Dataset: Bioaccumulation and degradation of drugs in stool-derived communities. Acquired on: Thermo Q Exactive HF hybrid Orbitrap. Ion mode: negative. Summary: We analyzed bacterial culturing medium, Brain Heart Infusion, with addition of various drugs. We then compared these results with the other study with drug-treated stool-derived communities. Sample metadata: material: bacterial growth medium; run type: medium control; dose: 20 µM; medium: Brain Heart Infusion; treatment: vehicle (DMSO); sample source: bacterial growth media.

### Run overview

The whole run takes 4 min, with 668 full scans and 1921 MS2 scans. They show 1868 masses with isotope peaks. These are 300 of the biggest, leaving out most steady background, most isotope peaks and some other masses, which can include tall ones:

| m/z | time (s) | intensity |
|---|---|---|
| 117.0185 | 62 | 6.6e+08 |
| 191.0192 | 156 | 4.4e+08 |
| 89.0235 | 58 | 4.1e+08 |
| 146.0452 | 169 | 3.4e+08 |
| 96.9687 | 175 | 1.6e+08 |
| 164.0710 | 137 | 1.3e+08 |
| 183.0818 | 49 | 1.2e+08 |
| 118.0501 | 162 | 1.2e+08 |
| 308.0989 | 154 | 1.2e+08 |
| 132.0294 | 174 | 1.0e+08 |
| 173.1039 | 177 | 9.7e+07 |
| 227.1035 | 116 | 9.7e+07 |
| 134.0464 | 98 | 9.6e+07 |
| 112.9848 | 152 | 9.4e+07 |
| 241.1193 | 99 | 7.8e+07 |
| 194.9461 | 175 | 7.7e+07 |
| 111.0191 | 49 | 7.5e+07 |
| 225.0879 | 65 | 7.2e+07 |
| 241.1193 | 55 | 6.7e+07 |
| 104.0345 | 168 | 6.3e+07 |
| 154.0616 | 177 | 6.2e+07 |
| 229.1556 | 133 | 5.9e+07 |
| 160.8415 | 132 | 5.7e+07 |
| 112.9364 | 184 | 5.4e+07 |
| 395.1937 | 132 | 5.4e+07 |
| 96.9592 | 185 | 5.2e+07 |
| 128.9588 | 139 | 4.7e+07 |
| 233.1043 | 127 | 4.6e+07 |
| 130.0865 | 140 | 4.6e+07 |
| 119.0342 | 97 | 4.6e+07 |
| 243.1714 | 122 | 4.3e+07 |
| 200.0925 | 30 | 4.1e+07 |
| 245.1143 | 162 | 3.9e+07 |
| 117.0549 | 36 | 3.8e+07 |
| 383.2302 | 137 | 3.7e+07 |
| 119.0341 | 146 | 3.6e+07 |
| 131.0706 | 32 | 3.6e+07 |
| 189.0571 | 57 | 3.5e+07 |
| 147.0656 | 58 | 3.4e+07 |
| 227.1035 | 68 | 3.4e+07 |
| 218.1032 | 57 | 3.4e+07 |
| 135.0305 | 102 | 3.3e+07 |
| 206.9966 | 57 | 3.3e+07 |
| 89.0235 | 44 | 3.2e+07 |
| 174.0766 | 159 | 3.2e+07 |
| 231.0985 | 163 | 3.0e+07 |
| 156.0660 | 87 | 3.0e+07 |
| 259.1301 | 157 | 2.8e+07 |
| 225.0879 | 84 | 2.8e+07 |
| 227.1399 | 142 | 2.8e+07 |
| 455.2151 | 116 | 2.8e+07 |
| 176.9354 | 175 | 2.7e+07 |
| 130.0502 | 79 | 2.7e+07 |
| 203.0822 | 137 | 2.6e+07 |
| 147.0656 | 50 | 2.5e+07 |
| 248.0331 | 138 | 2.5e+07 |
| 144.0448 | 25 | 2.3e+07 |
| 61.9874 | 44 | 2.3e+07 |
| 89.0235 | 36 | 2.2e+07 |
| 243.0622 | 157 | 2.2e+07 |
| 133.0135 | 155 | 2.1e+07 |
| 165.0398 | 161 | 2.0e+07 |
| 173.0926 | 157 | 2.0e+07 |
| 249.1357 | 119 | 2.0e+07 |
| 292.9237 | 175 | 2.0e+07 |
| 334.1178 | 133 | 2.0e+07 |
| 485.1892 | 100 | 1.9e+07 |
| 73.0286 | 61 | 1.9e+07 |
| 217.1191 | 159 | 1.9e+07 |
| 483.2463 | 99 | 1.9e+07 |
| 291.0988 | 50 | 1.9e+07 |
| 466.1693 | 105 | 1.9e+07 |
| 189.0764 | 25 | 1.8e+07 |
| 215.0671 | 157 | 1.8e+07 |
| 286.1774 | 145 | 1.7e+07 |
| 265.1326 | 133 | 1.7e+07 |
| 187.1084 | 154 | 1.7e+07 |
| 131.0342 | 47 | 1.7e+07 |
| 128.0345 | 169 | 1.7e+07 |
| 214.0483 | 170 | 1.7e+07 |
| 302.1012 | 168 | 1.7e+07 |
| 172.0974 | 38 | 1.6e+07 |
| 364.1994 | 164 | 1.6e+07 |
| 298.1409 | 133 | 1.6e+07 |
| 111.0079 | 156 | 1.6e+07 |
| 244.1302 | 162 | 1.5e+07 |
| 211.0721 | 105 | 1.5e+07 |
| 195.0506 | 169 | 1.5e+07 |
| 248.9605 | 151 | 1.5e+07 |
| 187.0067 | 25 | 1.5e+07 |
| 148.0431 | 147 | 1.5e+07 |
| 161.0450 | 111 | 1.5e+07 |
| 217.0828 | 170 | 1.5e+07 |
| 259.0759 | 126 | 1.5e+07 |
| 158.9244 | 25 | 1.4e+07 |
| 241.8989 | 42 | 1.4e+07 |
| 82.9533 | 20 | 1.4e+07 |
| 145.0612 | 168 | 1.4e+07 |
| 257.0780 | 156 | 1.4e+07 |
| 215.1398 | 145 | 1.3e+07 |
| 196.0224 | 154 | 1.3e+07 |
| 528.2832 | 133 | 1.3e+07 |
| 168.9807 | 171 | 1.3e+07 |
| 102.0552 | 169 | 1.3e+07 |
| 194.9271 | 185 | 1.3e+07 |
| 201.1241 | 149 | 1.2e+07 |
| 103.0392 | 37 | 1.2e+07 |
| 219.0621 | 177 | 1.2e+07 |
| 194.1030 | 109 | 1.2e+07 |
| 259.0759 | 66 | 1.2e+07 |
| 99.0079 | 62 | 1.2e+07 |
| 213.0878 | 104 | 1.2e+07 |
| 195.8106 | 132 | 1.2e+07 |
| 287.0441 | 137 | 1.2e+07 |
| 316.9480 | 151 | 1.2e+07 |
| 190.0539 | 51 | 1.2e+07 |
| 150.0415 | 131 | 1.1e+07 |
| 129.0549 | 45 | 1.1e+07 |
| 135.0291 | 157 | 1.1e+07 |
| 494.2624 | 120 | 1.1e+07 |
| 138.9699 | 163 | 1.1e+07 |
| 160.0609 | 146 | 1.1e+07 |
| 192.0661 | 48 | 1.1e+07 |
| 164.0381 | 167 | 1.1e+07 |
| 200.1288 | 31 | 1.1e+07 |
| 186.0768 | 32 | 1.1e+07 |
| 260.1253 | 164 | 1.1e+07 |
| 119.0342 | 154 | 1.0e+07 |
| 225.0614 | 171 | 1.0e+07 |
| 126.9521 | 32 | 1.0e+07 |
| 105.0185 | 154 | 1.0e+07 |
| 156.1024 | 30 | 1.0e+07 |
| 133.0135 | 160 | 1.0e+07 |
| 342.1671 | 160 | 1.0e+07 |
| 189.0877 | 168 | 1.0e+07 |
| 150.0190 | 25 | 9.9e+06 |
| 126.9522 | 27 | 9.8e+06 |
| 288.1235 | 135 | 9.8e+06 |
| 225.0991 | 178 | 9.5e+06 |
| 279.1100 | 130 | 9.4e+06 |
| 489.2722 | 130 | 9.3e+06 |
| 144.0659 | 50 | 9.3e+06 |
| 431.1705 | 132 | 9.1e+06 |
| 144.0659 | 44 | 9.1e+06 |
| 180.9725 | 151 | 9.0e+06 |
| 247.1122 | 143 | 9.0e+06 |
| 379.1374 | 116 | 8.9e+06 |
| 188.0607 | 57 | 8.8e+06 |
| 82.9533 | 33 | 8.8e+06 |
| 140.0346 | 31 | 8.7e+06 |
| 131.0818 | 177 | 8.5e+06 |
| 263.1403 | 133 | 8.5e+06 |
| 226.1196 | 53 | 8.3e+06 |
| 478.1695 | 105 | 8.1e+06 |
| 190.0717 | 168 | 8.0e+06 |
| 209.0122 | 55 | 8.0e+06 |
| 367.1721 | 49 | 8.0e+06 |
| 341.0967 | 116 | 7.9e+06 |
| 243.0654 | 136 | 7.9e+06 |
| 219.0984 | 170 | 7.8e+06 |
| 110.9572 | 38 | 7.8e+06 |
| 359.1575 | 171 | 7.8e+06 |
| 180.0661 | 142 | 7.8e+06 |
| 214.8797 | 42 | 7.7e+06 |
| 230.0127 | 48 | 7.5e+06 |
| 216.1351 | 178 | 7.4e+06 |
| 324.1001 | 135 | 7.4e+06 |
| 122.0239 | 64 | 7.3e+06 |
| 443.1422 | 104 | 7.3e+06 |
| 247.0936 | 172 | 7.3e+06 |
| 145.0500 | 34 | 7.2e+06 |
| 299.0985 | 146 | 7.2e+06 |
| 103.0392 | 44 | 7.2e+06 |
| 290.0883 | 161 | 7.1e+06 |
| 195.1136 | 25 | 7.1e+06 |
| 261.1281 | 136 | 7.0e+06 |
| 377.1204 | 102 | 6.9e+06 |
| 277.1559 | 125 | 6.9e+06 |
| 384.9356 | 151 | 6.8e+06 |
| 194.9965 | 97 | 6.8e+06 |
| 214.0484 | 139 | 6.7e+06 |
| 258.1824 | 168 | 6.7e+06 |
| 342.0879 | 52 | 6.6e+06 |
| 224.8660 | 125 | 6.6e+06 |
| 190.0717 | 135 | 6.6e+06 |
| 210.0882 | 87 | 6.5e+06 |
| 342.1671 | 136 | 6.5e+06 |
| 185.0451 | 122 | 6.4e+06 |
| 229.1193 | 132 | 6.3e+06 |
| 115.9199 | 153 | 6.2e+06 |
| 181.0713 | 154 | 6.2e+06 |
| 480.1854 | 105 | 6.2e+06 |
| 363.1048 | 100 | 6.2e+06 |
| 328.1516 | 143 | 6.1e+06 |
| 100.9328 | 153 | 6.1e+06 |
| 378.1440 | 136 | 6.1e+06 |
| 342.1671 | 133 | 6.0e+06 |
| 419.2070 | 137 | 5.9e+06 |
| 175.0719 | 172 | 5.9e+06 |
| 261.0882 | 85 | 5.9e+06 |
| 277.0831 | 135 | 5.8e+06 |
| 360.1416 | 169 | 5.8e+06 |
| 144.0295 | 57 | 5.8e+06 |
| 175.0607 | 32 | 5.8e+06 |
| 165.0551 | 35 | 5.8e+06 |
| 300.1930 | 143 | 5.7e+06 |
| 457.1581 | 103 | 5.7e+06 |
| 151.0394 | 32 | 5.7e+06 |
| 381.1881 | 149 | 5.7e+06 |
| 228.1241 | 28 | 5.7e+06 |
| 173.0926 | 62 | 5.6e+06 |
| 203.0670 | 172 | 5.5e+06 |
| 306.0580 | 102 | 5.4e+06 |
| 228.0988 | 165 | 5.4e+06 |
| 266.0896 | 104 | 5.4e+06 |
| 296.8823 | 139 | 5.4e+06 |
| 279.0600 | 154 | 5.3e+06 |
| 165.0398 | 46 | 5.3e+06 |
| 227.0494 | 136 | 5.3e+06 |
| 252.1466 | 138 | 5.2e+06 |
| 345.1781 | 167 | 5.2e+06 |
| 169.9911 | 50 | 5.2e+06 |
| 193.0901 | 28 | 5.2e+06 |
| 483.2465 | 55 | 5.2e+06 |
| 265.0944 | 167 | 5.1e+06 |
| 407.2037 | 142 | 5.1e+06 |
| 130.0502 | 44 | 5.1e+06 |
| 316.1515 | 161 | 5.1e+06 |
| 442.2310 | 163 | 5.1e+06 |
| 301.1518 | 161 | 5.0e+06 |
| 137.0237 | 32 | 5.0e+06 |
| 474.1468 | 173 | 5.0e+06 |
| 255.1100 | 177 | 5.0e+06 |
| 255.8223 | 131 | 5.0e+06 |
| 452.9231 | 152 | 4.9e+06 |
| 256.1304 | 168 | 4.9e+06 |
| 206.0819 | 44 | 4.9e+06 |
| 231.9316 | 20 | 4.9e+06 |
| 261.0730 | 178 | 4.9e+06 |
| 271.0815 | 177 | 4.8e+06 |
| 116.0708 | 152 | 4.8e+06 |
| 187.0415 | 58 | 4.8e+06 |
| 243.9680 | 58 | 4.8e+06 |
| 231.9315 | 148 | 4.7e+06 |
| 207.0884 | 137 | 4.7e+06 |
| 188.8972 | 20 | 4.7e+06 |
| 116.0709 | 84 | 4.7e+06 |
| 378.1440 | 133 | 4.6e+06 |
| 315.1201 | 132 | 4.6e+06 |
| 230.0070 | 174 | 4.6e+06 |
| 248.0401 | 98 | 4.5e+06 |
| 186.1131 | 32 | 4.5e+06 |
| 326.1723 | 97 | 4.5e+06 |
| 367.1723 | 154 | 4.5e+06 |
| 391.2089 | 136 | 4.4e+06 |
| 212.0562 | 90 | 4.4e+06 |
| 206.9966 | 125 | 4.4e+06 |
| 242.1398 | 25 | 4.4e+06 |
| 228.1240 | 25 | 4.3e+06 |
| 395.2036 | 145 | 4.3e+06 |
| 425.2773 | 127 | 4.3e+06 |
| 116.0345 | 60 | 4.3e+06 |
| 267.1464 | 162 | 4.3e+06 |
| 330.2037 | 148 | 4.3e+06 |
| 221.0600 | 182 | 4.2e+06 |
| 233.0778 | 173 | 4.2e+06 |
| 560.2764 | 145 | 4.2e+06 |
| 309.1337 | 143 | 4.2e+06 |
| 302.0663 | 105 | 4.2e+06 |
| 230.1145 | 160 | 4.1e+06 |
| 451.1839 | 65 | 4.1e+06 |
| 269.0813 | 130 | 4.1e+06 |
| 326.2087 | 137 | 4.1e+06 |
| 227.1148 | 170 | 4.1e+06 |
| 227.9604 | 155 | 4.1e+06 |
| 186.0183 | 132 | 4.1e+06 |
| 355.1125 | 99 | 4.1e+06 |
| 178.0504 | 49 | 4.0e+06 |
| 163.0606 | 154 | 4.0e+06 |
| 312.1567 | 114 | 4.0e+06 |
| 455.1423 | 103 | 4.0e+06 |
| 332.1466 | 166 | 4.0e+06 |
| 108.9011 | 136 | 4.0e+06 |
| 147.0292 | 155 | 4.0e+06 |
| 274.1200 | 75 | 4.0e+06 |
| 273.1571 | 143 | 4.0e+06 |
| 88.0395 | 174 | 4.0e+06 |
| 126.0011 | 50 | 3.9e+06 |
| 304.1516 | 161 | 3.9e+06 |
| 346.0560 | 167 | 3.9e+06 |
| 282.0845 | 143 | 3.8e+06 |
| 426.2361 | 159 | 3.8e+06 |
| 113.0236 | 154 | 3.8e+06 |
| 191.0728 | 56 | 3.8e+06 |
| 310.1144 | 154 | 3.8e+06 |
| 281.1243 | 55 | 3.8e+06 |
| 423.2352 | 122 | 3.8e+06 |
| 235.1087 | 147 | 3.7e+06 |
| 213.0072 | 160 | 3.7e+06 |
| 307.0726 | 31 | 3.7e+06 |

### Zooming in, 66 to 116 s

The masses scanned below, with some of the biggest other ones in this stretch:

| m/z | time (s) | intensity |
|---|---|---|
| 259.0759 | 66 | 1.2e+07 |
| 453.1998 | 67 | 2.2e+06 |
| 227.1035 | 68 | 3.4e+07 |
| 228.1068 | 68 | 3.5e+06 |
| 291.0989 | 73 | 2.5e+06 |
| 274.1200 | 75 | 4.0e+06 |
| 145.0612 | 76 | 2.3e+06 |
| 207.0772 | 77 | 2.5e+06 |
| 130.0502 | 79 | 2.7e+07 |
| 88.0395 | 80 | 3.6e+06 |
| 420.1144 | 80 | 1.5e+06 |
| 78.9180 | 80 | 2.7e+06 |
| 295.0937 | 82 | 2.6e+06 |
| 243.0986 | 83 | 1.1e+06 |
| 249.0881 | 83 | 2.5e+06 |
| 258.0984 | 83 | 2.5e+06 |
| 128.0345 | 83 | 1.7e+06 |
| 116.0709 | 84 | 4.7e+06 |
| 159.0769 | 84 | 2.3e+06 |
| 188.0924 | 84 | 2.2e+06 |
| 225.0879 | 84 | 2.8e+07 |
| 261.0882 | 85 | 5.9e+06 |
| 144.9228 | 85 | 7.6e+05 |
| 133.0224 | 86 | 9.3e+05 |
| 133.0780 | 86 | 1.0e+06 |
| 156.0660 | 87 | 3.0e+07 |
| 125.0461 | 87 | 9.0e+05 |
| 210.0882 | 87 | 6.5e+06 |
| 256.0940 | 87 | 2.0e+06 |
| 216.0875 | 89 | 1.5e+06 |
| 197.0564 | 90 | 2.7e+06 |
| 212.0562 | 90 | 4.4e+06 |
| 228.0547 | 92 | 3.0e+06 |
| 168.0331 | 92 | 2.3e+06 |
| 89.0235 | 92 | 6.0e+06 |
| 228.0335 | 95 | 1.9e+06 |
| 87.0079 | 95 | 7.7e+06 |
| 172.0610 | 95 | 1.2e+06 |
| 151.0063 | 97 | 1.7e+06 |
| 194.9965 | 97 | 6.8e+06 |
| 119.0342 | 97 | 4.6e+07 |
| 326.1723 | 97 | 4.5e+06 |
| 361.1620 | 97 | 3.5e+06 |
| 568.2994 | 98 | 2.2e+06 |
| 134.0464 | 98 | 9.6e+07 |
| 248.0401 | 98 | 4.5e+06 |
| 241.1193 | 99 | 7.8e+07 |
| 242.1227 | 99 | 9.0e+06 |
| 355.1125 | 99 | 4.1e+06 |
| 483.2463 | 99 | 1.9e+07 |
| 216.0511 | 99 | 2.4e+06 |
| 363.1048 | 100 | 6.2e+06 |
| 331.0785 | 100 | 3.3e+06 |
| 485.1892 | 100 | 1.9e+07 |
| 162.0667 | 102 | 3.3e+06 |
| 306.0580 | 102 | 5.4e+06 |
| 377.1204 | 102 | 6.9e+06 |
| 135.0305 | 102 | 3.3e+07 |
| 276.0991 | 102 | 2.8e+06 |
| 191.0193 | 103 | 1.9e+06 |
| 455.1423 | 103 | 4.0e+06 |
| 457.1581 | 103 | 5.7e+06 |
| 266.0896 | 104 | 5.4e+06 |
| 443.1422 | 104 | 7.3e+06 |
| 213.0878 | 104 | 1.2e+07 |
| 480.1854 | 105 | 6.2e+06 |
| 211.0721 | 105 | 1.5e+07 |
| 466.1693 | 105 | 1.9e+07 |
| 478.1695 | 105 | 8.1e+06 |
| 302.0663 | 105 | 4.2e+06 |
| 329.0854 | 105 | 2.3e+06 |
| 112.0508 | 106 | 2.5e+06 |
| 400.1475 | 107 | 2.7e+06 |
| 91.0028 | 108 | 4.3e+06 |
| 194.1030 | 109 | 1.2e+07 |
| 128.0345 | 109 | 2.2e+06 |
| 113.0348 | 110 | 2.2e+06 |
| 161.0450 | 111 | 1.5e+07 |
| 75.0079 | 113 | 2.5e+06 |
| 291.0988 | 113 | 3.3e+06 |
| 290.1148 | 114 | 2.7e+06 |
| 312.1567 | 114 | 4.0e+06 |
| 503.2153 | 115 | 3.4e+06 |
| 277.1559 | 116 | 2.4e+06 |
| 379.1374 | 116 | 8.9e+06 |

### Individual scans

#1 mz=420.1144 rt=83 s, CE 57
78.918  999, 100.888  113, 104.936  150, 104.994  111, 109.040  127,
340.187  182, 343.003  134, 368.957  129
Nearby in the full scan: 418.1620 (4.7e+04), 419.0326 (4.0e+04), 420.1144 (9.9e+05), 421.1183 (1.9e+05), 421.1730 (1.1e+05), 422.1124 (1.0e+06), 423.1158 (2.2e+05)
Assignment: Best ion formula, uncertain: C17H23BrN7O-. Confidence 0.60.
Peak assignments: 340.187: C17H22N7O-; 109.040: C5H5N2O-; 78.918: Br-

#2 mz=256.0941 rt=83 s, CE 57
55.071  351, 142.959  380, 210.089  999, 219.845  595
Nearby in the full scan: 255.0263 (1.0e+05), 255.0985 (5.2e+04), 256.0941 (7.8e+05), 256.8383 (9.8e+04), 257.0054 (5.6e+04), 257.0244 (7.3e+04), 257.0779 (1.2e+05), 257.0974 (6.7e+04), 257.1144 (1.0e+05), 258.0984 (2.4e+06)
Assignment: Best ion formula, uncertain: C8H19NO6P-. Much of the strong signal is not assigned to this ion.

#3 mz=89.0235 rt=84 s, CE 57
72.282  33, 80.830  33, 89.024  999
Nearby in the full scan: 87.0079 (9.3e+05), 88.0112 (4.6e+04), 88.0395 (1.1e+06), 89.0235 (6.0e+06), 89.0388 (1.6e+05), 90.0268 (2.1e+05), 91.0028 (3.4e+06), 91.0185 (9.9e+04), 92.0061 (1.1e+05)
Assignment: Ion formula C3H5O3-; adduct and structure open. A better scan would help confirm this.

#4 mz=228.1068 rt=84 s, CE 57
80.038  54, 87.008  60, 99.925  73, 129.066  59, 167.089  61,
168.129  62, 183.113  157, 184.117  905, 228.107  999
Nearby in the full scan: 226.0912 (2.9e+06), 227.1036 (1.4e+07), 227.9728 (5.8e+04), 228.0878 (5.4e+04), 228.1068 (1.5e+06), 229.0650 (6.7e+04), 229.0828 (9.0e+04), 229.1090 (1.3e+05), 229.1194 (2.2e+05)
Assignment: Ion formula C10H15N2O4-; adduct and structure open. What was isolated is the M+1 isotope of that ion.

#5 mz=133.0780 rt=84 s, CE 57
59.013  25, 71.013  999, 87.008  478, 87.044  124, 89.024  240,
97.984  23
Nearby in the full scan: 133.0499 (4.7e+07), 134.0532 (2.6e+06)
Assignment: No confident formula. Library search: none. The spectrum may be mixed.

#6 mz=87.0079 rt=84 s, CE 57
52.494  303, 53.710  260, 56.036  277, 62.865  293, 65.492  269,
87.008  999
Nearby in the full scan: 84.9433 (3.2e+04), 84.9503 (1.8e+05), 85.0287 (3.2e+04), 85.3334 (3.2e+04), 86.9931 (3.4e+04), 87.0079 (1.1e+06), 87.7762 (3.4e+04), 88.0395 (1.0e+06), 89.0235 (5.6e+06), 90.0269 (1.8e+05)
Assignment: Best ion formula, uncertain: C3H3O3-. May be an in-source fragment. Much of the strong signal is not assigned to this ion.

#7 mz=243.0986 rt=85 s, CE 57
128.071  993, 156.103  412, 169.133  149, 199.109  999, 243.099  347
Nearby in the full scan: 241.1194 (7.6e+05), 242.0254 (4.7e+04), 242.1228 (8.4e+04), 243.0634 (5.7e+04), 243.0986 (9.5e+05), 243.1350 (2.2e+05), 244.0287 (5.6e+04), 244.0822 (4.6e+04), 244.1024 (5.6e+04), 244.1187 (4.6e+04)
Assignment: Best ion formula, uncertain: C10H15N2O5-. Confidence 0.74.
Peak assignments: 243.099: C10H15N2O5- precursor; 199.109: C9H15N2O3-; 156.103: C8H14NO2-; 128.071: C6H10NO2-

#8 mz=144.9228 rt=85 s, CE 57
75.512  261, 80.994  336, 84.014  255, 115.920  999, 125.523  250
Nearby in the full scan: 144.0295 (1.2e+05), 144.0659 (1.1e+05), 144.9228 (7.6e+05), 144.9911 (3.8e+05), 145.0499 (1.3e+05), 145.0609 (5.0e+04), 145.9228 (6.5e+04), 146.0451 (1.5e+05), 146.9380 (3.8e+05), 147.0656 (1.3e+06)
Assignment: Reads as inorganic or metal-containing ion. A better scan would help confirm this. Confidence 0.78.

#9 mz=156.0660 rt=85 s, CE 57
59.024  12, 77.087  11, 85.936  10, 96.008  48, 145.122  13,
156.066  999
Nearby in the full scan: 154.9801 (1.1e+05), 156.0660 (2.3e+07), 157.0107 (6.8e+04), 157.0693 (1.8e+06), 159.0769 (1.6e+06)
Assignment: Ion C7H10NO3-, likely [M-H]- of C7H11NO3; structure open. Confidence 0.73.
Peak assignments: 156.066: C7H10NO3- precursor; 96.008: C4H2NO2-

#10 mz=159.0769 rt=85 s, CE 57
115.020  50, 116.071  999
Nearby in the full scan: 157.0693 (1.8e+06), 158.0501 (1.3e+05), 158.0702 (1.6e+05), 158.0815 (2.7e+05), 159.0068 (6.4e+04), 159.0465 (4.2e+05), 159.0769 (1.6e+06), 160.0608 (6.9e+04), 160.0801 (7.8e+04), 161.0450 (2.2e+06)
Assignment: [M-H]- of C6H12N2O3; best candidate, uncertain: N-carbamoyl-valine, CC(C)C(NC(N)=O)C(=O)O. Confidence 0.61.
Peak assignments: 116.071: C5H10NO2-
Candidates for C6H12N2O3 [M-H]-, with the chance of each: N-carbamoyl-valine, CC(C)C(NC(N)=O)C(=O)O, p=0.61; other, p=0.39

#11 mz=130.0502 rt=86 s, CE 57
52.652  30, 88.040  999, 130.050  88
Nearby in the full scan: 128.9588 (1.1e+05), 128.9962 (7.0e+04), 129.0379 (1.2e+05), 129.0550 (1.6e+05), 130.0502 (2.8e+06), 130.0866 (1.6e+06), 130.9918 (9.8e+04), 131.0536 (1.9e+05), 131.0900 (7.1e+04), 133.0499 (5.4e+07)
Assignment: Ion formula C5H8NO3-; adduct and structure open. A better scan would help confirm this. Confidence 0.98.
Peak assignments: 130.050: C5H8NO3- precursor; 88.040: C3H6NO2-
Candidates for C5H9NO3 [M-H]-, with the chance of each: N-acetylalanine, CC(=O)NC(C)C(=O)O, p=0.27; N-Acetyl-beta-alanine, CC(=O)NCCC(=O)O, p=0.05; other, p=0.68

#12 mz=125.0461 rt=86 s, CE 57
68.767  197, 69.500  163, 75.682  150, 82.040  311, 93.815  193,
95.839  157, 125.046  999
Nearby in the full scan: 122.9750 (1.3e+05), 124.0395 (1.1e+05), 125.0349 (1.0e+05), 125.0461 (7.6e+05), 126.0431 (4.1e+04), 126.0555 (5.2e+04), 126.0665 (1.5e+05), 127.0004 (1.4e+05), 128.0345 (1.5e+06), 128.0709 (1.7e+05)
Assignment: Ion formula C4H5N4O-; adduct and structure open. A better scan would help confirm this.

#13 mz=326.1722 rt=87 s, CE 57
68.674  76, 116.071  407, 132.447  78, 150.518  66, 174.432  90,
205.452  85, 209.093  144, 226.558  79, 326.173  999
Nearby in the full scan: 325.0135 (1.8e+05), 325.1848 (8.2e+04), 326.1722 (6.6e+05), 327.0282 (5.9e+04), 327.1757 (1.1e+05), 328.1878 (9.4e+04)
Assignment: Ion formula C15H24N3O5-; adduct and structure open. A better scan would help confirm this. Confidence 0.96.
Peak assignments: 326.173: C15H24N3O5- precursor; 209.093: C10H13N2O3-; 116.071: C5H10NO2-

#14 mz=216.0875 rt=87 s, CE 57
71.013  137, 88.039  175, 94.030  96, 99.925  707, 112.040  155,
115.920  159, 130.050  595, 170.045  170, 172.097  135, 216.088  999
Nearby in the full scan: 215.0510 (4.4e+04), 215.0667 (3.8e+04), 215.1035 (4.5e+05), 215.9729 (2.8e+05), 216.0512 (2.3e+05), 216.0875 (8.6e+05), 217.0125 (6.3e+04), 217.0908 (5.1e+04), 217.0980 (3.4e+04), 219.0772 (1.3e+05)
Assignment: Best ion formula, uncertain: C9H14NO5-. Confidence 0.82.
Peak assignments: 216.088: C9H14NO5- precursor; 172.097: C8H14NO3-; 170.045: C7H8NO4-; 130.050: C5H8NO3-; 112.040: C5H6NO2-; 94.030: C5H4NO-; 88.039: C3H6NO2-; 71.013: C3H3O2-

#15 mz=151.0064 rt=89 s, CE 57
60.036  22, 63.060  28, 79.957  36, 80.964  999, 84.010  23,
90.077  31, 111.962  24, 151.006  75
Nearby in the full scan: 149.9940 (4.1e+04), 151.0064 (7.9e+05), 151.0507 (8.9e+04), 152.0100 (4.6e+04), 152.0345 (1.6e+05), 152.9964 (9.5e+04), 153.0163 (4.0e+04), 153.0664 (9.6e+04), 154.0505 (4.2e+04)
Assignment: Ion C4H7O4S-, likely [M-H]- of C4H8O4S; structure open. Confidence 0.86.
Peak assignments: 151.006: C4H7O4S- precursor; 80.964: HO3S-
Candidates for C4H8O4S [M-H]-, with the chance of each: 3-oxobutane-1-sulfonic acid, CC(=O)CCS(=O)(=O)O, p=0.07; C=C(CO)CS(=O)(=O)O (in silico), p=0.03; other, p=0.90

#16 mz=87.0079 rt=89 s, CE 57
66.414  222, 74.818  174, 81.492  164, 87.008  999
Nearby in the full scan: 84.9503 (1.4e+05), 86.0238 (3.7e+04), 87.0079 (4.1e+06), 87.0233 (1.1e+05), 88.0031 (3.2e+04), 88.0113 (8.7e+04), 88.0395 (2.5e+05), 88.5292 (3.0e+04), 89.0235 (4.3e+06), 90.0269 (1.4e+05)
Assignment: Ion formula C3H3O3-; adduct and structure open. May be an in-source fragment.

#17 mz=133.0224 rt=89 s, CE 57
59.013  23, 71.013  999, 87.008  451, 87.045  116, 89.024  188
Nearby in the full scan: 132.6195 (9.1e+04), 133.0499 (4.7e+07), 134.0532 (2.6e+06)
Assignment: No confident formula. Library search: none. The spectrum may be mixed.

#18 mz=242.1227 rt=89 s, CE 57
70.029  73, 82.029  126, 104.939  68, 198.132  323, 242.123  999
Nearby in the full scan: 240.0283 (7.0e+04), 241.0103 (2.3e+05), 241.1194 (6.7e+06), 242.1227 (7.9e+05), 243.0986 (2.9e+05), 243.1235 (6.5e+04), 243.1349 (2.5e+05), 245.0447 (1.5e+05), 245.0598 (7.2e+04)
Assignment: Ion formula C11H17N2O4-; adduct and structure open. What was isolated is the M+1 isotope of that ion.

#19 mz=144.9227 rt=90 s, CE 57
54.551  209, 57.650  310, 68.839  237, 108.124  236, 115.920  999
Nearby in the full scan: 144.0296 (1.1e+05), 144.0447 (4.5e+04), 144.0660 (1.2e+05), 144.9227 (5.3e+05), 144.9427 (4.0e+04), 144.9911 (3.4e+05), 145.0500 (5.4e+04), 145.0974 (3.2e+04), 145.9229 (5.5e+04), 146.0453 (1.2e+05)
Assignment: Reads as inorganic or metal-containing ion. A better scan would help confirm this. Confidence 0.78.

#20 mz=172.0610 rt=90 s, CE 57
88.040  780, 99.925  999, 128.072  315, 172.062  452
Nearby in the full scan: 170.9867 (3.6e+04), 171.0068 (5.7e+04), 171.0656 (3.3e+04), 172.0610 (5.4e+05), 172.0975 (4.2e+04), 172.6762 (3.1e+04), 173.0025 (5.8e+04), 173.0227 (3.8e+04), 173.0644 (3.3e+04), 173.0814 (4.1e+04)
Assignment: Ion C7H10NO4-, likely [M-H]- of C7H11NO4; structure open. Confidence 0.96.
Peak assignments: 172.062: C7H10NO4- precursor; 128.072: C6H10NO2-; 88.040: C3H6NO2-
Candidates for C7H11NO4 [M-H]-, with the chance of each: 2-(2-oxobutanoylamino)propanoic acid, CCC(=O)C(=O)NC(C)C(=O)O, p=0.26; other, p=0.74

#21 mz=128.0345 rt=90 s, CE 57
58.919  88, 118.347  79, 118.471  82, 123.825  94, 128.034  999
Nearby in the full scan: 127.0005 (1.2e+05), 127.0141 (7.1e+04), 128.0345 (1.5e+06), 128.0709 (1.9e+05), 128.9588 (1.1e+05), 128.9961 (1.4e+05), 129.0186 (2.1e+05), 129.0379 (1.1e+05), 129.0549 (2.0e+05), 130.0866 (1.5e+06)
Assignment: Best ion formula, uncertain: C5H6NO3-. A better scan would help confirm this.

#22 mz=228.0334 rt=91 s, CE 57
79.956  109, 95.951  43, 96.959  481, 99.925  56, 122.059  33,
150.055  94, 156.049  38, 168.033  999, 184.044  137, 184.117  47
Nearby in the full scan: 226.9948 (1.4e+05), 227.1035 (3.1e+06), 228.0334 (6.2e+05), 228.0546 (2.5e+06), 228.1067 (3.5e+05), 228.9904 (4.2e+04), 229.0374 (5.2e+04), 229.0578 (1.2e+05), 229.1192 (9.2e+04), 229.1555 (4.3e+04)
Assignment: Ion formula C9H10NO4S-; adduct and structure open. A better scan would help confirm this. The spectrum may be mixed.

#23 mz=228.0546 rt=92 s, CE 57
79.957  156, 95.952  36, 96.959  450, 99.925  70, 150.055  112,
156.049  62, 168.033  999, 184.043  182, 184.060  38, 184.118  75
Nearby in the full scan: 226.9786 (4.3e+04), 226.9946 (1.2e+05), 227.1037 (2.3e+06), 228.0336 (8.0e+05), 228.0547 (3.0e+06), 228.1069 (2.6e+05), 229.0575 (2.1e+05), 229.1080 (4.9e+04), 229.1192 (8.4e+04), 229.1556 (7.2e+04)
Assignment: Ion C6H14NO6S-, likely [M+CH3COO]- of C4H11NO4S; structure open. Confidence 0.74. Class: Organic sulfuric acids and derivatives.
Peak assignments: 168.033: C4H10NO4S-; 156.049: C3H10NO6-; 96.959: HO4S-
Candidates for C4H11NO4S [M+CH3COO]-, with the chance of each: [2-(dimethylamino)ethoxy]sulfonic acid, CN(C)CCOS(=O)(=O)O, p=0.10; (2-amino-2-methylpropyl) hydrogen sulfate, CC(C)(N)COS(=O)(=O)O, p=0.04; 2-(ethylamino)ethyl hydrogen sulfate, CCNCCOS(=O)(=O)O, p=0.03; other, p=0.83

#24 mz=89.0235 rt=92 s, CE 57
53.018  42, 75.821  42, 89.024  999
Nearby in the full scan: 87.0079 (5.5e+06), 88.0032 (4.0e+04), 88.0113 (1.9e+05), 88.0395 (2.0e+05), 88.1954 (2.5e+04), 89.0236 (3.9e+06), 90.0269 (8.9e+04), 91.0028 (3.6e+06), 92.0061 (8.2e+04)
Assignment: Ion formula C3H5O3-; adduct and structure open. A better scan would help confirm this.

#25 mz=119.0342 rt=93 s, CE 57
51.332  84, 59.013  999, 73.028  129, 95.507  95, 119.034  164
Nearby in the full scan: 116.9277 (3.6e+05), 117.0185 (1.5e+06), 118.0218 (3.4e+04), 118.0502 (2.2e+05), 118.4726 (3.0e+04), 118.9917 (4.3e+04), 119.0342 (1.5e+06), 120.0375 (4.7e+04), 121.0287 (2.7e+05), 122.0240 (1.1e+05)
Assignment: Ion formula C4H7O4-; adduct and structure open. A better scan would help confirm this. Confidence 0.95.
Peak assignments: 119.034: C4H7O4- precursor; 73.028: C3H5O2-; 59.013: C2H3O2-

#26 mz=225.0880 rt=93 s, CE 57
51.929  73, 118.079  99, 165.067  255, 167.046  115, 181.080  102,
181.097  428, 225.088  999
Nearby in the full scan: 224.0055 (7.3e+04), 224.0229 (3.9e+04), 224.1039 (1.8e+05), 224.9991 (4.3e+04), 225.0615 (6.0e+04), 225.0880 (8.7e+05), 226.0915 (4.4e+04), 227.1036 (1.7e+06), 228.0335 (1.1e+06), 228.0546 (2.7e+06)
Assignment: Ion formula C10H13N2O4-; adduct and structure open. Confidence 0.99.
Peak assignments: 225.088: C10H13N2O4- precursor; 181.097: C9H13N2O2-; 167.046: C7H7N2O3-; 165.067: C8H9N2O2-

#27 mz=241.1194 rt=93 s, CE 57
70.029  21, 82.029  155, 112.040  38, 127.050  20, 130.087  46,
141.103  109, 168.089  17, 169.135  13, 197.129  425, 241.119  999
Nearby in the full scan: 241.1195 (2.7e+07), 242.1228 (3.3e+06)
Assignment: Ion C11H17N2O4-, likely [M-H]- of C11H18N2O4; structure open. Confidence 0.99. Class: Carboxylic acids and derivatives.
Peak assignments: 241.119: C11H17N2O4- precursor; 197.129: C10H17N2O2-; 141.103: C7H13N2O-; 130.087: C6H12NO2-; 127.050: C5H7N2O2-; 112.040: C5H6NO2-; 82.029: C4H4NO-; 70.029: C3H4NO-
Candidates for C11H18N2O4 [M-H]-, with the chance of each: Pyroglutamylleucine, CC(C)CC(NC(=O)C1CCC(=O)N1)C(=O)O, p=0.41; PyroglutamylIsoleucine, CCC(C)C(NC(=O)C1CCC(=O)N1)C(=O)O, p=0.28; 2-[(5-oxopyrrolidine-2-carbonyl)amino]hexanoic acid, CCCCC(NC(=O)C1CCC(=O)N1)C(=O)O, p=0.05; other, p=0.26

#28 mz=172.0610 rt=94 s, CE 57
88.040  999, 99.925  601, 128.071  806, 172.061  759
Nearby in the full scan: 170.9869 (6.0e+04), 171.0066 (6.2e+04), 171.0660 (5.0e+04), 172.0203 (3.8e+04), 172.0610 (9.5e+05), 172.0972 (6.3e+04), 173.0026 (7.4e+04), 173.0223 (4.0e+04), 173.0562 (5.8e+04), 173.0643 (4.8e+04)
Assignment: Ion C7H10NO4-, likely [M-H]- of C7H11NO4; structure open. Confidence 0.96.
Peak assignments: 172.061: C7H10NO4- precursor; 128.071: C6H10NO2-; 88.040: C3H6NO2-
Candidates for C7H11NO4 [M-H]-, with the chance of each: 2-(2-oxobutanoylamino)propanoic acid, CCC(=O)C(=O)NC(C)C(=O)O, p=0.26; other, p=0.74

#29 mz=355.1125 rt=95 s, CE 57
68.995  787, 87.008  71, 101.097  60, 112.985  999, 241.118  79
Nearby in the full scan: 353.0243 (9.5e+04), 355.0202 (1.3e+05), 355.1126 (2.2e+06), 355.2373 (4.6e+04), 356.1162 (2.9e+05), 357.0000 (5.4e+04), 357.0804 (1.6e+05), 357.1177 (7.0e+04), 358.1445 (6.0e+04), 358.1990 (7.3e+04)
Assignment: Comes out with scan 27, and together they fit one molecule, C11H18N2O4, as [M-H]- there and [M+CF3COO]- here. The ion is then C13H18F3N2O6-.
Peak assignments: 112.985: C2F3O2-; 101.097: C6H13O-; 87.008: C3H3O3-; 68.995: CF3-

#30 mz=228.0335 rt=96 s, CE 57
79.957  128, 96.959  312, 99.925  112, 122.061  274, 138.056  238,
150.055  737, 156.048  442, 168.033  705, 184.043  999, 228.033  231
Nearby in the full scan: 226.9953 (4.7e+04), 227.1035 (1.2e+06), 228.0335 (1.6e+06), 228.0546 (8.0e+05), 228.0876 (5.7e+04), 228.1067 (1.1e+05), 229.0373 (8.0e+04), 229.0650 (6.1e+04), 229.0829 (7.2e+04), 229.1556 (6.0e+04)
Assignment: Ion C9H10NO4S-, likely [M-H]- of C9H11NO4S; structure open. Confidence 0.74.
Peak assignments: 228.033: C9H10NO4S- precursor; 184.043: C8H10NO2S-; 156.048: C7H10NOS-; 150.055: C8H8NO2-; 138.056: C7H8NO2-; 122.061: C7H8NO-; 96.959: HO4S-

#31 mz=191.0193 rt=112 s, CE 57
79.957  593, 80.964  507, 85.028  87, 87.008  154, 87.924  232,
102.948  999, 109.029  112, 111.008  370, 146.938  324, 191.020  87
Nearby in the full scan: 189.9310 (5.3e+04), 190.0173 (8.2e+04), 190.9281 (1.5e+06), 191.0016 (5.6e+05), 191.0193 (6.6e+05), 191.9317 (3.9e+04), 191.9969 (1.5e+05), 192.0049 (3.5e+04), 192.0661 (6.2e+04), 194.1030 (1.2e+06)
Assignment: Ion formula C6H7O7-; adduct and structure open. Much of the strong signal is not assigned to this ion. The spectrum may be mixed.

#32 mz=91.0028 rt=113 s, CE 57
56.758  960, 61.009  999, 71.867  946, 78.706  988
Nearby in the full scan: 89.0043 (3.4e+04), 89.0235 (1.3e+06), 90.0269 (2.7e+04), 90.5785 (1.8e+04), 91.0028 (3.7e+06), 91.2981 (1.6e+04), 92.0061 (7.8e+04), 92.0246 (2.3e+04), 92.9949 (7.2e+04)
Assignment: Reads as inorganic or metal-containing ion. A better scan would help confirm this. Confidence 0.74.

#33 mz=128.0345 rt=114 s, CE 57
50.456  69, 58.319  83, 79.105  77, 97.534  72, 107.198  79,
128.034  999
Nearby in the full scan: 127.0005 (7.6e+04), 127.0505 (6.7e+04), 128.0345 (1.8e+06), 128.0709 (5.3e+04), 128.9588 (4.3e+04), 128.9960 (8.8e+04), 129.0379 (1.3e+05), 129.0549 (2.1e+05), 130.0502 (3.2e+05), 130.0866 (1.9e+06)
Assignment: Ion formula C5H6NO3-; adduct and structure open. A better scan would help confirm this.

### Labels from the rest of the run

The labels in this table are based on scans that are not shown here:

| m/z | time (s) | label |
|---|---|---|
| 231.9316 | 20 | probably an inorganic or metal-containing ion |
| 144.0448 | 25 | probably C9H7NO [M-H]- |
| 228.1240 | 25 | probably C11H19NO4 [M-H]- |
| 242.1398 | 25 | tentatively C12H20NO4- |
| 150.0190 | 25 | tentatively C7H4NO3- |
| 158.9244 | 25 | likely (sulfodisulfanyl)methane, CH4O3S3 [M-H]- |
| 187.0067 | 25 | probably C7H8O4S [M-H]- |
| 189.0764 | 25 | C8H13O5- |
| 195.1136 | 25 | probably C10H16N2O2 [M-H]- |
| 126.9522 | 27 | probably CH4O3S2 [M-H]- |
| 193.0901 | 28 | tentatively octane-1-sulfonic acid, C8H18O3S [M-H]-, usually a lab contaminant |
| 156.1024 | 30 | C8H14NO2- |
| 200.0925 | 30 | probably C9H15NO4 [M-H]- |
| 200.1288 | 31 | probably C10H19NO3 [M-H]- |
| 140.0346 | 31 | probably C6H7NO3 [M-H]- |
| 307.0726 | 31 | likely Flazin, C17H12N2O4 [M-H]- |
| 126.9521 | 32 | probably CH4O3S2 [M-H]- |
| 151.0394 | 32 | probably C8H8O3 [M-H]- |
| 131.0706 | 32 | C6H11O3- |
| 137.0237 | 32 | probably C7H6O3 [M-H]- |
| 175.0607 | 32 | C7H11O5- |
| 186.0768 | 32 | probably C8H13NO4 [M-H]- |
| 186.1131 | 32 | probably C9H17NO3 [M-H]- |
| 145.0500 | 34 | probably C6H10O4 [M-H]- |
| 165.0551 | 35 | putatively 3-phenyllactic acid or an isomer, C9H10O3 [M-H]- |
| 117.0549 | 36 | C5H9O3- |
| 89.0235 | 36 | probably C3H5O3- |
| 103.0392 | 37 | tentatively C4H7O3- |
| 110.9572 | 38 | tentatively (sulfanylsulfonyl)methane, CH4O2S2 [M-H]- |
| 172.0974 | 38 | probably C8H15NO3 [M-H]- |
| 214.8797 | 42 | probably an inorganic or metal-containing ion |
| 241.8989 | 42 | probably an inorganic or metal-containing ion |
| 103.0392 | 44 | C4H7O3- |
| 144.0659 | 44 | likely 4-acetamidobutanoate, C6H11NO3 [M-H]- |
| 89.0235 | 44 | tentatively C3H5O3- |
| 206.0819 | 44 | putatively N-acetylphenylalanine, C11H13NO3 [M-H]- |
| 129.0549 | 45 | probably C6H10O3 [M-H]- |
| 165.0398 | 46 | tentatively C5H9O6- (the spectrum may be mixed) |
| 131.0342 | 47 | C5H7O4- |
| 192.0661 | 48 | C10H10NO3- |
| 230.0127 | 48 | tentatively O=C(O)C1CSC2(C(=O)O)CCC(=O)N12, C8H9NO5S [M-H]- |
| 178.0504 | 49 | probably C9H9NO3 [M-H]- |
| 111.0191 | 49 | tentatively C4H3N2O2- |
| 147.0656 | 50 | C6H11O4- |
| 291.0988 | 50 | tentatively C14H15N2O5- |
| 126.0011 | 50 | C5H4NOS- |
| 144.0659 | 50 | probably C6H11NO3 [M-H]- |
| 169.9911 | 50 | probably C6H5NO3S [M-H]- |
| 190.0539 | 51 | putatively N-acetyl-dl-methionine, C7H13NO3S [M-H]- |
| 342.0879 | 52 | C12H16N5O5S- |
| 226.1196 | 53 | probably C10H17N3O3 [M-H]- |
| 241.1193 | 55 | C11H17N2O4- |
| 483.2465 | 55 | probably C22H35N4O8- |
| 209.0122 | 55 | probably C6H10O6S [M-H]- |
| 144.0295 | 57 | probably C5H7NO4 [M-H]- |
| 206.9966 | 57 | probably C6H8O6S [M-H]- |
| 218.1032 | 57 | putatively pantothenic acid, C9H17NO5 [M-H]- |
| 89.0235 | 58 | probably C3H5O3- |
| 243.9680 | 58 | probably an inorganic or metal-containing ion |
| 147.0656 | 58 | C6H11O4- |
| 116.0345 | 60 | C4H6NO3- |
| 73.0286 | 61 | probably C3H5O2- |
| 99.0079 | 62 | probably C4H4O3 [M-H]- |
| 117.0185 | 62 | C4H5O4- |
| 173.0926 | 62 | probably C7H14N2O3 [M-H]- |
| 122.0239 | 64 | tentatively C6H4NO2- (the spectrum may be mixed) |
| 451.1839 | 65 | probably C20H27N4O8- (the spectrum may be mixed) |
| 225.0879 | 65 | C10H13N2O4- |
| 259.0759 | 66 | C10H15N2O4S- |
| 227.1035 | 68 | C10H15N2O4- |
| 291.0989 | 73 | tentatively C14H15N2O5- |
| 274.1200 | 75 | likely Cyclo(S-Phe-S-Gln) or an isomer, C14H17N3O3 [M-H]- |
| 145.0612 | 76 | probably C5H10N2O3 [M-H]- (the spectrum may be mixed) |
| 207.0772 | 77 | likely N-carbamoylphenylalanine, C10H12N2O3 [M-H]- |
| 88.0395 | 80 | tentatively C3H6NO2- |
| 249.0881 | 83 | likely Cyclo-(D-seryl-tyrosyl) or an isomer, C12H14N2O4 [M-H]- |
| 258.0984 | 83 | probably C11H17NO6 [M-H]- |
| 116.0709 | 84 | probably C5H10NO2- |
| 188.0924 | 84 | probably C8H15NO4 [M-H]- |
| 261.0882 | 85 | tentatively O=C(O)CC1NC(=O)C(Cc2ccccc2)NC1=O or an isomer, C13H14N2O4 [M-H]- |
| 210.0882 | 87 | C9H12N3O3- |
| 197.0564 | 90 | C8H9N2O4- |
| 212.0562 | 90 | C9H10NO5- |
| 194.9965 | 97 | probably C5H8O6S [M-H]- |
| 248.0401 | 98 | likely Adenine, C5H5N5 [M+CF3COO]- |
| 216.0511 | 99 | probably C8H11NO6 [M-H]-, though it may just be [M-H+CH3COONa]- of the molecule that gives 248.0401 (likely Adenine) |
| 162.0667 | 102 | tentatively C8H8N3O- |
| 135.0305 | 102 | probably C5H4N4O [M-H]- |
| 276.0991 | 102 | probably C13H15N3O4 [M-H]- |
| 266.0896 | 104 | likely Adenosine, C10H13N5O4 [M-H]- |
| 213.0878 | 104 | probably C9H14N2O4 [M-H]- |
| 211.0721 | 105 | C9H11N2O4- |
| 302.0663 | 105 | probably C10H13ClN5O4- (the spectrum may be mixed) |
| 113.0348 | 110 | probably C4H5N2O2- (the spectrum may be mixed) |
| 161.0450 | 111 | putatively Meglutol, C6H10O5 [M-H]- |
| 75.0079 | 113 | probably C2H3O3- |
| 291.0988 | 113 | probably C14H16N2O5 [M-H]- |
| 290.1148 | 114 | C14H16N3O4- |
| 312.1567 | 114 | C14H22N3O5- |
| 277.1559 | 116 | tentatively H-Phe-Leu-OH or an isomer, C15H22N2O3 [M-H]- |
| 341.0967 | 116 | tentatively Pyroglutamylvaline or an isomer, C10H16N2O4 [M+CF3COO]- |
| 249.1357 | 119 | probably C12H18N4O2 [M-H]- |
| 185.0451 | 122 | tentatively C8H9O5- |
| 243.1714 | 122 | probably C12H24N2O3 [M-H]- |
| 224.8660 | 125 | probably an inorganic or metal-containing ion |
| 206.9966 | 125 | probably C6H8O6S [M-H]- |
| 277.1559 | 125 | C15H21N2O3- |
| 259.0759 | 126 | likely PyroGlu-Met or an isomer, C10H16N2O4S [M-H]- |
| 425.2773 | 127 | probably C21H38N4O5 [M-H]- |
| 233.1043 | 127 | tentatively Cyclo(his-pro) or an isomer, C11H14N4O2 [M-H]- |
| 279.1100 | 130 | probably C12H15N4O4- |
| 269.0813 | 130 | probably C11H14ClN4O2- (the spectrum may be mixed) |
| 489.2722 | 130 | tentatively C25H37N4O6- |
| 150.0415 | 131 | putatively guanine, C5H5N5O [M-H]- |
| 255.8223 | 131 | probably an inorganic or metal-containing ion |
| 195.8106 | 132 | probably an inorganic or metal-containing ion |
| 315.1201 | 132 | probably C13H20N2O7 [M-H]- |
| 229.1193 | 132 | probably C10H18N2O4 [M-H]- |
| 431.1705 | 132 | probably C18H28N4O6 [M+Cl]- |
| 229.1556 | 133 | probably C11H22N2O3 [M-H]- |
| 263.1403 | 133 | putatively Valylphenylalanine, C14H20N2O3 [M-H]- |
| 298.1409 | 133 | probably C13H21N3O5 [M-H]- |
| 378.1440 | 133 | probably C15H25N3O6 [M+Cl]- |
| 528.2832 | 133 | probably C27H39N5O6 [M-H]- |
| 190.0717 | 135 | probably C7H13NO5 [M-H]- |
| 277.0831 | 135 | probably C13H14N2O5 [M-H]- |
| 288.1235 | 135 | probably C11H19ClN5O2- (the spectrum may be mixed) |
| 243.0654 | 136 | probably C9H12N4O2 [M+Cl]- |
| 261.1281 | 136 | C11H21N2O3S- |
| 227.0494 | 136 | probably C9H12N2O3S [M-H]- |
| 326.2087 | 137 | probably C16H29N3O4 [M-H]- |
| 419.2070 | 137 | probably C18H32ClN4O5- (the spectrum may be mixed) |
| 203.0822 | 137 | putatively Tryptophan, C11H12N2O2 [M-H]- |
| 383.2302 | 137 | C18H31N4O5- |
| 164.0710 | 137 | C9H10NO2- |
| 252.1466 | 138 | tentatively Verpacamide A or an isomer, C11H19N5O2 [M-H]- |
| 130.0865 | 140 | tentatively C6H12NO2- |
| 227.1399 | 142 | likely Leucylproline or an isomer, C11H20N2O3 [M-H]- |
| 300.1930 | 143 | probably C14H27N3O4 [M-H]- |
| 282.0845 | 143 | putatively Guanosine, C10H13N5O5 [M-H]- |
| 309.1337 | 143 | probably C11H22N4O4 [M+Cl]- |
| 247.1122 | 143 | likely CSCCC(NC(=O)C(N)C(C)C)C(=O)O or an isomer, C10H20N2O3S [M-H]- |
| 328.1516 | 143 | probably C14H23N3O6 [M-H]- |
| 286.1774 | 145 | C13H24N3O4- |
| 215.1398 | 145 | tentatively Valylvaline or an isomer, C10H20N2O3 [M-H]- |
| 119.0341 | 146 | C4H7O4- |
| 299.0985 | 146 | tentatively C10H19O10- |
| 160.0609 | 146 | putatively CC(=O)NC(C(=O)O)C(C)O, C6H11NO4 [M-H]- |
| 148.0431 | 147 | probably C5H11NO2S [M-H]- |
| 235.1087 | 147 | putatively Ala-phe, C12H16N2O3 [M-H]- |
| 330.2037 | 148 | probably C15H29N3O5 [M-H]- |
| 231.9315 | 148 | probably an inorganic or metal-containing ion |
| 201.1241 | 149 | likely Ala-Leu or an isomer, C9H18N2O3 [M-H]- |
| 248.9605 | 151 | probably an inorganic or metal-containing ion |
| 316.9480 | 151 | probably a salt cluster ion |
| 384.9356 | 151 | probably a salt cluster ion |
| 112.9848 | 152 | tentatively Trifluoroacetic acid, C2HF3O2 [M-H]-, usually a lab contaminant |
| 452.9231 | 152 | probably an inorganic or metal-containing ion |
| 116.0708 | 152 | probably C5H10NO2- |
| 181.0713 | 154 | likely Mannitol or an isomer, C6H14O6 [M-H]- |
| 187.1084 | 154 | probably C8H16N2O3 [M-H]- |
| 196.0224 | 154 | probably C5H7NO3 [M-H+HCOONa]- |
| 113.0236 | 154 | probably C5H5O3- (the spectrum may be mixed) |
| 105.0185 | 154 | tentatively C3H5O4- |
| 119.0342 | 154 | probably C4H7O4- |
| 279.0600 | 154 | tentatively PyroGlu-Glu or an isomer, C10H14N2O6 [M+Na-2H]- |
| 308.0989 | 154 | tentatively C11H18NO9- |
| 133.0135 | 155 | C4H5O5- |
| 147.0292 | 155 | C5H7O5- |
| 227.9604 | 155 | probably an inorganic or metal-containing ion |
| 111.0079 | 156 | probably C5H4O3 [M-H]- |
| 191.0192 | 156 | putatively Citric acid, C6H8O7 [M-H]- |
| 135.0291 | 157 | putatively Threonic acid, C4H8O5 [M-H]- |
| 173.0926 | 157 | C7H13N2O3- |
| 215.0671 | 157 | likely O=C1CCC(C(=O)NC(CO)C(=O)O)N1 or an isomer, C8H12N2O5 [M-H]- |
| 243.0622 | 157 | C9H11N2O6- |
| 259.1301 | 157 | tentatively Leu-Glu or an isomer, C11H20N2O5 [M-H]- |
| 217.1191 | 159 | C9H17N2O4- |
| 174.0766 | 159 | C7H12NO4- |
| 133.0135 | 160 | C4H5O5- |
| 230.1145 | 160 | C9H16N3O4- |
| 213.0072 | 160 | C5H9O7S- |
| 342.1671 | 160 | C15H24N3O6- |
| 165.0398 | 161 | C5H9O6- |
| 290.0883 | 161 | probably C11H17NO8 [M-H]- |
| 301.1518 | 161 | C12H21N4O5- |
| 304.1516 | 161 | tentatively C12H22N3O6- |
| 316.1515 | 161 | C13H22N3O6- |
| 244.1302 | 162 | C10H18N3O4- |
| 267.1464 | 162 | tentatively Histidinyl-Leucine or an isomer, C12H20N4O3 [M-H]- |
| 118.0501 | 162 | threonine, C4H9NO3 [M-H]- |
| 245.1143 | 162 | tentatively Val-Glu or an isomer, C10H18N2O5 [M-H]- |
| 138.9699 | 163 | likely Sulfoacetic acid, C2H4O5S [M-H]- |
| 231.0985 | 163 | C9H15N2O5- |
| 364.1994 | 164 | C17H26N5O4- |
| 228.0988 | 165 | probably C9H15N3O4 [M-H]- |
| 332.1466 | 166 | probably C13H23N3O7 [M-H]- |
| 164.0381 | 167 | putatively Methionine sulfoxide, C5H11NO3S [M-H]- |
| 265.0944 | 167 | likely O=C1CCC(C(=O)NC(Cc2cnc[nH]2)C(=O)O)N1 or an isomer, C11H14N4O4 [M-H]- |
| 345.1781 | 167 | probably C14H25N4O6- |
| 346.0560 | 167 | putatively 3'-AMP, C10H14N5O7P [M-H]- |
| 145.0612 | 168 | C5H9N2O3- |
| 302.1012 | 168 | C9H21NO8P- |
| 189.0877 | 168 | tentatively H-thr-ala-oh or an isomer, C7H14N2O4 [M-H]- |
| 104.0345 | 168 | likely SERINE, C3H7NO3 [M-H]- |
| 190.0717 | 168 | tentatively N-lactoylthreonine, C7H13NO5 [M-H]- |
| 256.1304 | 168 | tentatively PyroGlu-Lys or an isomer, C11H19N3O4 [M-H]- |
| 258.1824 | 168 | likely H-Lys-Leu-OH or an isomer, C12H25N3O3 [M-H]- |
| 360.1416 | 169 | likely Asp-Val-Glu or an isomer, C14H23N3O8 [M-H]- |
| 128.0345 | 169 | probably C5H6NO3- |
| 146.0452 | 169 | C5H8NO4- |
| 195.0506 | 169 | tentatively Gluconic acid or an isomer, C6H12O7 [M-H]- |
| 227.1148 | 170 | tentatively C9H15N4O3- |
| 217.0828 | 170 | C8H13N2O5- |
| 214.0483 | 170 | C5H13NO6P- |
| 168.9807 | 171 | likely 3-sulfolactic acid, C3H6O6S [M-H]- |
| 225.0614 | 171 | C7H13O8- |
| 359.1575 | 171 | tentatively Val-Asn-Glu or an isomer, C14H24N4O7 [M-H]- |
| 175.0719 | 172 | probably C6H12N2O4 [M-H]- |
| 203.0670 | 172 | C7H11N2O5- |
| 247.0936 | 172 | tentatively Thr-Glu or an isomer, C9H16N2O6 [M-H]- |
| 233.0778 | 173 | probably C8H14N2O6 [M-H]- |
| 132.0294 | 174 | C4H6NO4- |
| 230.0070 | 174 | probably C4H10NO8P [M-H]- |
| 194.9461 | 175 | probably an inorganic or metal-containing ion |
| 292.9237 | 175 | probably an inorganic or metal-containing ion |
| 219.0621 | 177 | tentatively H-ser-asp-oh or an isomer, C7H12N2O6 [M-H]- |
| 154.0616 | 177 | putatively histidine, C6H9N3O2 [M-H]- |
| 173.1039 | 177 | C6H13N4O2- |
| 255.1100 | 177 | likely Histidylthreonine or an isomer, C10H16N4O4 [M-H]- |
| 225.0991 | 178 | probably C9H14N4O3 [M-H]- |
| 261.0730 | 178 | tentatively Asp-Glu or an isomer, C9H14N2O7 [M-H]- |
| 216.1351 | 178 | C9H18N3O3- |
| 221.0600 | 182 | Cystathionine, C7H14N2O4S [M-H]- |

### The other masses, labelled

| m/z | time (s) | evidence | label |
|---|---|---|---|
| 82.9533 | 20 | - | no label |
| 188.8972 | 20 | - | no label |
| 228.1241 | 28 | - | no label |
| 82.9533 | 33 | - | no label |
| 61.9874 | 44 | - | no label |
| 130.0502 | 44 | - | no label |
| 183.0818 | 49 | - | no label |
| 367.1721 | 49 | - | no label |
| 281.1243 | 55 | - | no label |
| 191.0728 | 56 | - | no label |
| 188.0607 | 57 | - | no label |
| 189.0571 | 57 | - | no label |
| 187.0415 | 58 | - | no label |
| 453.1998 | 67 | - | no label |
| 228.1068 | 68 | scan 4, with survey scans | probably an isotope peak of 227.1035 |
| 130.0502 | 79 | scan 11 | probably C5H8NO3- |
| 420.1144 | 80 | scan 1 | tentatively C17H23BrN7O- |
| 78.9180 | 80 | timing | probably an in-source fragment of the molecule that gives 420.1144 (tentatively C17H23BrN7O-) |
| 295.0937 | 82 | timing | probably [M+HCOO]- of the molecule that gives 249.0881 (likely Cyclo-(D-seryl-tyrosyl) or an isomer) |
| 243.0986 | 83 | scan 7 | tentatively C10H15N2O5- |
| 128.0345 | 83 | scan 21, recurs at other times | tentatively C5H6NO3- (perhaps background, or a peak's tail) |
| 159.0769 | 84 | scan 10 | tentatively N-carbamoyl-valine, C6H12N2O3 [M-H]- |
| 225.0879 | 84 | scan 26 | C10H13N2O4- |
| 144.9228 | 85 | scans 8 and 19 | probably an inorganic or metal-containing ion |
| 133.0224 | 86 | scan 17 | no label |
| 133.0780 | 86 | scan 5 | no label |
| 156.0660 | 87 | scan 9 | probably C7H11NO3 [M-H]- |
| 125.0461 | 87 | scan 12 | probably C4H5N4O- |
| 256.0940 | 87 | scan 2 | tentatively C8H19NO6P- (the spectrum may be mixed) |
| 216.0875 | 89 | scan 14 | tentatively C9H14NO5- |
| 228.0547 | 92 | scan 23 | probably C4H11NO4S [M+CH3COO]- |
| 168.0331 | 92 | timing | probably [M-H]- of the molecule that gives 228.0547 (C4H11NO4S) |
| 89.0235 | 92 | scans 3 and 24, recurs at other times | probably C3H5O3- (perhaps background, or a peak's tail) |
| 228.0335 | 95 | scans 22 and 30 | probably C9H11NO4S [M-H]- |
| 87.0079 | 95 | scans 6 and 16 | tentatively C3H3O3- (the spectrum may be mixed) |
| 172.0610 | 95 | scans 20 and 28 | probably C7H11NO4 [M-H]- |
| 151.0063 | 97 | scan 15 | probably C4H8O4S [M-H]- |
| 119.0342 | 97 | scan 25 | probably C4H7O4- |
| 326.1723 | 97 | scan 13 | probably C15H24N3O5- |
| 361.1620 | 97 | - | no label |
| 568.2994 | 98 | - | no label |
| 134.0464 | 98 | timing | probably [M-H]- of the molecule that gives 248.0401 (likely Adenine) |
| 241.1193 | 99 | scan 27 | probably C11H18N2O4 [M-H]- |
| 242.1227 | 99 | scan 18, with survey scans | probably an isotope peak of 241.1193 |
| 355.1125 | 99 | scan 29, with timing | probably [M+CF3COO]- of the molecule that gives 241.1193 (C11H18N2O4) |
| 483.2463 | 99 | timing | probably [2M-H]- of the molecule that gives 241.1193 (C11H18N2O4) |
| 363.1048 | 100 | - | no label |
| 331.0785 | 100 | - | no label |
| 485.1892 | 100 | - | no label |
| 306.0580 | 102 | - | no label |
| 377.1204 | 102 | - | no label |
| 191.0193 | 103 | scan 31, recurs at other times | probably C6H7O7- (the spectrum may be mixed) (perhaps background, or a peak's tail) |
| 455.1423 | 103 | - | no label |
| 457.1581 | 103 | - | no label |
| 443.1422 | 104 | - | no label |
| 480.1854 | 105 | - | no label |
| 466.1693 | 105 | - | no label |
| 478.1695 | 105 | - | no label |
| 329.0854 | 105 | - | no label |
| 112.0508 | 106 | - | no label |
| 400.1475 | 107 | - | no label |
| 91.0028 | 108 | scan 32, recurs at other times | probably an inorganic or metal-containing ion (perhaps background, or a peak's tail) |
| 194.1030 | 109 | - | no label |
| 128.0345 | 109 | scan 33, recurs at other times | probably C5H6NO3- (perhaps background, or a peak's tail) |
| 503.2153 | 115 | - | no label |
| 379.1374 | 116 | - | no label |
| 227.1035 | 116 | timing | probably [M-H]- of the molecule that gives 341.0967 (tentatively Pyroglutamylvaline or an isomer) |
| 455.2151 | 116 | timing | probably [2M-H]- of the molecule that gives 341.0967 (tentatively Pyroglutamylvaline or an isomer) |
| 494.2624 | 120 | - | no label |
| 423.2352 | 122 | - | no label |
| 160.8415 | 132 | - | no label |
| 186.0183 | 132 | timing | probably [M+Cl]- of the molecule that gives 150.0415 (putatively guanine) |
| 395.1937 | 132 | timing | probably [M-H]- of the molecule that gives 431.1705 (C18H28N4O6) |
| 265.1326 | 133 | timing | probably [M+Cl]- of the molecule that gives 229.1556 (C11H22N2O3) |
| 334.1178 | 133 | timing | probably [M+Cl]- of the molecule that gives 298.1409 (C13H21N3O5) |
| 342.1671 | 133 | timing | probably [M-H]- of the molecule that gives 378.1440 (C15H25N3O6) |
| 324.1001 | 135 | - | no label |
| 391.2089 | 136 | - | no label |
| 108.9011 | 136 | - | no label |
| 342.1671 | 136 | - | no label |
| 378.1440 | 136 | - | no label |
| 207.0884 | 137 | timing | probably [M-H]- of the molecule that gives 243.0654 (C9H12N4O2) |
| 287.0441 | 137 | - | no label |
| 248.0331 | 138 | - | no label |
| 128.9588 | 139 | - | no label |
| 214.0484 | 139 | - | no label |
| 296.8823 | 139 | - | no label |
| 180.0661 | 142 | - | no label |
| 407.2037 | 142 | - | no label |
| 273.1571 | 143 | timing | probably [M-H]- of the molecule that gives 309.1337 (C11H22N4O4) |
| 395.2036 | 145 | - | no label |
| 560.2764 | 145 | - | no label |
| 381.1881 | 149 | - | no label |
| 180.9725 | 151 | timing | probably [M-H+HCOONa]- of the molecule that gives 112.9848 (tentatively Trifluoroacetic acid), usually a lab contaminant |
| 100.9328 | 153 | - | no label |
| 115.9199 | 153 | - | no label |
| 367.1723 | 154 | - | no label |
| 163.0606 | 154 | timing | probably [M-H-H2O]- of the molecule that gives 181.0713 (likely Mannitol or an isomer) |
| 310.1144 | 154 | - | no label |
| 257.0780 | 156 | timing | probably [M-H]- of the molecule that gives 279.0600 (tentatively PyroGlu-Glu or an isomer) |
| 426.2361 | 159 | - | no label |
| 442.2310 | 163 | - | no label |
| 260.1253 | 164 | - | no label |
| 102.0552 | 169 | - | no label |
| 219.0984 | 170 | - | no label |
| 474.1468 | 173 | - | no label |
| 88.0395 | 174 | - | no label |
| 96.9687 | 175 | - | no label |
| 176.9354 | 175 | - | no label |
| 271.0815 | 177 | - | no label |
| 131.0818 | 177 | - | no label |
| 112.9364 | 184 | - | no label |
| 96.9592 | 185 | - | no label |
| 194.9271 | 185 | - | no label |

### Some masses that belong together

- At 83 s, 2 masses probably come from one molecule, likely Cyclo-(D-seryl-tyrosyl) or an isomer (C12H14N2O4): 249.0881 [M-H]- and 295.0937 [M+HCOO]-.
- At 92 s, 2 masses probably come from one molecule, C4H11NO4S: 228.0547 [M+CH3COO]- and 168.0331 [M-H]-.
- At 98 s, 2 masses probably come from one molecule, likely Adenine (C5H5N5): 248.0401 [M+CF3COO]- and 134.0464 [M-H]-.
- At 99 s, 3 masses probably come from one molecule, C11H18N2O4: 241.1193 [M-H]-, 355.1125 [M+CF3COO]- and 483.2463 [2M-H]-.
- At 116 s, 3 masses probably come from one molecule, tentatively Pyroglutamylvaline or an isomer (C10H16N2O4): 341.0967 [M+CF3COO]-, 227.1035 [M-H]- and 455.2151 [2M-H]-.
- At 131 s, 2 masses probably come from one molecule, putatively guanine (C5H5N5O): 150.0415 [M-H]- and 186.0183 [M+Cl]-.
- At 132 s, 2 masses probably come from one molecule, C18H28N4O6: 431.1705 [M+Cl]- and 395.1937 [M-H]-.
- At 133 s, 2 masses probably come from one molecule, C11H22N2O3: 229.1556 [M-H]- and 265.1326 [M+Cl]-.
- At 133 s, 2 masses probably come from one molecule, C13H21N3O5: 298.1409 [M-H]- and 334.1178 [M+Cl]-.
- At 133 s, 2 masses probably come from one molecule, C15H25N3O6: 378.1440 [M+Cl]- and 342.1671 [M-H]-.
- At 136 s, 2 masses probably come from one molecule, C9H12N4O2: 243.0654 [M+Cl]- and 207.0884 [M-H]-.
- At 143 s, 2 masses probably come from one molecule, C11H22N4O4: 309.1337 [M+Cl]- and 273.1571 [M-H]-.
- At 152 s, 2 masses probably come from one molecule, tentatively Trifluoroacetic acid (C2HF3O2), usually a lab contaminant: 112.9848 [M-H]- and 180.9725 [M-H+HCOONa]-.
- At 154 s, 2 masses probably come from one molecule, likely Mannitol or an isomer (C6H14O6): 181.0713 [M-H]- and 163.0606 [M-H-H2O]-.
- At 154 s, 2 masses probably come from one molecule, tentatively PyroGlu-Glu or an isomer (C10H14N2O6): 279.0600 [M+Na-2H]- and 257.0780 [M-H]-.